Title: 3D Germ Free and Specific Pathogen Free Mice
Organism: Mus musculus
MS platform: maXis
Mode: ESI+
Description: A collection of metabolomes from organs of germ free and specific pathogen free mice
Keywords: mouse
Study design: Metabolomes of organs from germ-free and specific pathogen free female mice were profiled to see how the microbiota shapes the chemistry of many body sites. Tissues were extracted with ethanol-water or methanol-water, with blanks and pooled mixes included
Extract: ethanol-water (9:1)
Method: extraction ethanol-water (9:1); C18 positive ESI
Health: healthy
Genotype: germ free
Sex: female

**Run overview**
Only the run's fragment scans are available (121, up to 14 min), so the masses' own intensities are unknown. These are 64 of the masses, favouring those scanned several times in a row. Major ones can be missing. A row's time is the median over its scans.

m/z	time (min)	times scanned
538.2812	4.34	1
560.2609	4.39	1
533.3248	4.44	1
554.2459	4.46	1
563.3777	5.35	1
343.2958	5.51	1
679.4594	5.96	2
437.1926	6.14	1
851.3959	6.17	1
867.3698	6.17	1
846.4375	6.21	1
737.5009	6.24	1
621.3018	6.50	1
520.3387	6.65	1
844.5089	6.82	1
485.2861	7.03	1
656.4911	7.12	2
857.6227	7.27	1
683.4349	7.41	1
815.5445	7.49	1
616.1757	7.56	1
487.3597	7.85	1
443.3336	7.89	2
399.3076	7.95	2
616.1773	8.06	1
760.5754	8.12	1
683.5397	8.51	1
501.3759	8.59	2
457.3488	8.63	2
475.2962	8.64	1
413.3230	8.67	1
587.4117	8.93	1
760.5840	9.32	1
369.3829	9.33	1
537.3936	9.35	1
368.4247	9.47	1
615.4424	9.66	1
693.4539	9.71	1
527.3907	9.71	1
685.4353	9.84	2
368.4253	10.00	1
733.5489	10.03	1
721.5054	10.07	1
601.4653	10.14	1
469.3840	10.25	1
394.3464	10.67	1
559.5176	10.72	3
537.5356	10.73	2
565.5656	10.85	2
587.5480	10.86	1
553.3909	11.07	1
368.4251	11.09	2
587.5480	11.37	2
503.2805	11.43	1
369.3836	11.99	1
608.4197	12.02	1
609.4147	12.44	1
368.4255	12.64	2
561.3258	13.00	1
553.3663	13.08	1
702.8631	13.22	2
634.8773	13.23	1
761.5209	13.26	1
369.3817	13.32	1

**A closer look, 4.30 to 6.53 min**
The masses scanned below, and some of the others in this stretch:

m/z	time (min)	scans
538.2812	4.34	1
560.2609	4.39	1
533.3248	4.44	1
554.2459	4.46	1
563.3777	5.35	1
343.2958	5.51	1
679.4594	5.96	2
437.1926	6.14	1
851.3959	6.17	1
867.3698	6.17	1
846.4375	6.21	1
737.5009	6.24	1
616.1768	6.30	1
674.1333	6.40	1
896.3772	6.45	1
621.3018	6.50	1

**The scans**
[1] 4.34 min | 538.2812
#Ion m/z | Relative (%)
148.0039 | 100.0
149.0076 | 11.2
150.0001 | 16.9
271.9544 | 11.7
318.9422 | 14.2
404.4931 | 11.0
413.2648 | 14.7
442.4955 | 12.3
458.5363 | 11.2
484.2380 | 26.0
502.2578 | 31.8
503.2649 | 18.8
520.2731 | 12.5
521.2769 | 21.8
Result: C26H45NNaO7S+; most likely C26H45NO7S as [M+Na]+. No structure assigned. Estimated probability 0.73. Likely class: Steroids and steroid derivatives.
Assigned peaks: 521.2769 = C26H44NNaO6S+•; 520.2731 = C26H43NNaO6S+ (H2O lost); 413.2648 = C24H38NaO4+
Possible structures for C26H45NO7S [M+Na]+ (probability): CC(CCC(=O)NCCS(=O)(=O)O)C1CCC2C3(O)CCC4CC(O)CCC4(C)C3CC(O)C12C 6%; taurohyocholic acid, CC(CCC(=O)NCCS(=O)(=O)O)C1CCC2C3C(O)C(O)C4CC(O)CCC4(C)C3CCC12C 6%; CC(CCC(=O)NCCS(=O)(=O)O)C1CCC2C3CC(O)C4CC(O)CCC4(C)C3CC(O)C12C 4%; not listed 84%

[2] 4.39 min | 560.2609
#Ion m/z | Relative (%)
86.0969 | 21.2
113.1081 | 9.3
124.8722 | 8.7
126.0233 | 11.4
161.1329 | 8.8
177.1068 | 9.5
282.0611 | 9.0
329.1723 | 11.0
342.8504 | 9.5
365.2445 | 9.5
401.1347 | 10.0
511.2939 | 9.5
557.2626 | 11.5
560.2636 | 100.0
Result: Comes out with scan 1, and the two masses fit one molecule, C26H45NO7S, as [M+Na]+ there and [M+2Na-H]+ here. From this scan alone: Low-mass fragments fit 161.1329 C12H17+, 113.1081 C6H13N2+, 86.0969 C5H12N+. Commonly read as 86.0969 (leucine or isoleucine immonium), though other structures fit.

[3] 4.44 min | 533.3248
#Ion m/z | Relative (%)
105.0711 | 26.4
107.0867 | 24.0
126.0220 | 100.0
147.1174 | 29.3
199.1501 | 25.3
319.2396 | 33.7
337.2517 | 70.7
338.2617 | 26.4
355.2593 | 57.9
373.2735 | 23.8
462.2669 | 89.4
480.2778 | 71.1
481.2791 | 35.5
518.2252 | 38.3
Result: C26H49N2O7S+; most likely C26H45NO7S as [M+NH4]+. No structure assigned. Estimated probability 0.79. Likely class: Steroids and steroid derivatives.
Assigned peaks: 480.2778 = C26H42NO5S+ (2 H2O + NH3 lost); 462.2669 = C26H40NO4S+; 373.2735 = C24H37O3+; 355.2593 = C19H35N2O4+; 147.1174 = C11H15+; 126.0220 = C2H8NO3S+
Possible structures for C26H45NO7S [M+NH4]+ (probability): taurohyocholic acid, CC(CCC(=O)NCCS(=O)(=O)O)C1CCC2C3C(O)C(O)C4CC(O)CCC4(C)C3CCC12C 14%; CC(CCC(=O)NCCS(=O)(=O)O)C1CCC2C3(O)CCC4CC(O)CCC4(C)C3CC(O)C12C 7%; Taurocholic acid, CC(CCC(=O)NCCS(=O)(=O)O)C1CCC2C3C(O)CC4CC(O)CCC4(C)C3CC(O)C12C 4%; not listed 75%

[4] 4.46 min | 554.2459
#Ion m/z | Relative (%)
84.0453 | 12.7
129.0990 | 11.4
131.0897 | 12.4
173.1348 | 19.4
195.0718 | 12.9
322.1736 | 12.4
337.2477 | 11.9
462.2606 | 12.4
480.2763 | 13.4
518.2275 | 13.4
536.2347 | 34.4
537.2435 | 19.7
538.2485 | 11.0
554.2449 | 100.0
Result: Mass differences fit H2O to 536.2347, 2 H2O to 518.2275. Low-mass fragments fit 84.0453 C4H6NO+. Commonly read as 84.0453 (glutamate or glutamine fragment), though other structures fit.

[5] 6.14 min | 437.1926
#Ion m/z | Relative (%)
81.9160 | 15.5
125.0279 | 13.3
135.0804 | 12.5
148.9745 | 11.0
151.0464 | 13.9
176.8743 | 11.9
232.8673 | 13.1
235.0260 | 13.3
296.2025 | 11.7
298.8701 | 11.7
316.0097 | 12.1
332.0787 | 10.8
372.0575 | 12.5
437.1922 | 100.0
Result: Best ion formula, uncertain: C24H30NaO6+. This scan alone may not settle the call. Some main peaks are unassigned, so the spectrum may be mixed.

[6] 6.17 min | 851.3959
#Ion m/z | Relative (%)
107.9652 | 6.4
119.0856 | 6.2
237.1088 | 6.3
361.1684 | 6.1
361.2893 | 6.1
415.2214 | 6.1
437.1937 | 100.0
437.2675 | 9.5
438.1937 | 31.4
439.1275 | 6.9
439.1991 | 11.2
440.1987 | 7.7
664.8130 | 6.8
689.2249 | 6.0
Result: Best ion formula, uncertain: C48H60NaO12+. This scan alone may not settle the call. Estimated probability 0.71.
Assigned peaks: 438.1937 = C31H27NaO+•; 361.2893 = C27H37+; 361.1684 = C13H29O11+; 237.1088 = C11H18NaO4+; 119.0856 = C9H11+

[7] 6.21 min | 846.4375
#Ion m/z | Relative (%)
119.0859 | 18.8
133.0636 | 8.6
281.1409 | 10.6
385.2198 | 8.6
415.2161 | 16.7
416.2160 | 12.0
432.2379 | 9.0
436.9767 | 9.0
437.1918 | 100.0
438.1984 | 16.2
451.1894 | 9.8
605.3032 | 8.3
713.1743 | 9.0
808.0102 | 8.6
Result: Best ion formula, uncertain: C48H64NO12+. Another ion of the same compound would help confirm this. Estimated probability 0.73.
Assigned peaks: 451.1894 = C30H27O4+; 438.1984 = C18H32NO11+; 437.1918 = C33H25O+; 432.2379 = C24H34NO6+; 416.2160 = C31H28O+•; 415.2161 = C17H35O11+; 385.2198 = C20H33O7+; 281.1409 = C18H19NO2+•; 119.0859 = C9H11+

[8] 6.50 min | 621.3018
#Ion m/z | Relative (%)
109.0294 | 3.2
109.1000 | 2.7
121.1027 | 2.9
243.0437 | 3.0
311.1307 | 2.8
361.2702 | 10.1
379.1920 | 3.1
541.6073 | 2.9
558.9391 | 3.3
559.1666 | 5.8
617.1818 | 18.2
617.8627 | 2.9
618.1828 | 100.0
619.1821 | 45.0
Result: Best ion formula, uncertain: C34H46NaO9+. This scan alone may not settle the call. Some main peaks are unassigned, so the spectrum may be mixed.

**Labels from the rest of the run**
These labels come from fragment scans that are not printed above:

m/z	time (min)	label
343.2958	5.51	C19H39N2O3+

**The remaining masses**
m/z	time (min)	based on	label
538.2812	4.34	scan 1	probably C26H45NO7S [M+Na]+
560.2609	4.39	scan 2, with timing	probably [M+2Na-H]+ of the molecule that gives 533.3248 (C26H45NO7S)
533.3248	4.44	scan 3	probably C26H45NO7S [M+NH4]+
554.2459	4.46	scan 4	unlabelled
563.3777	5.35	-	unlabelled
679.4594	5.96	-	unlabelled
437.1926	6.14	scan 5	tentatively C24H30NaO6+ (the spectrum may be mixed)
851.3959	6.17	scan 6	tentatively C48H60NaO12+
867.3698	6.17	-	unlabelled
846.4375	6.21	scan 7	tentatively C48H64NO12+
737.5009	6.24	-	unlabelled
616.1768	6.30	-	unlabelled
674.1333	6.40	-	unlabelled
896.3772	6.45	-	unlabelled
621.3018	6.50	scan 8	tentatively C34H46NaO9+ (the spectrum may be mixed)

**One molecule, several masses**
- At 4.44 min, 2 masses probably come from one molecule, C26H45NO7S: 533.3248 [M+NH4]+ and 560.2609 [M+2Na-H]+.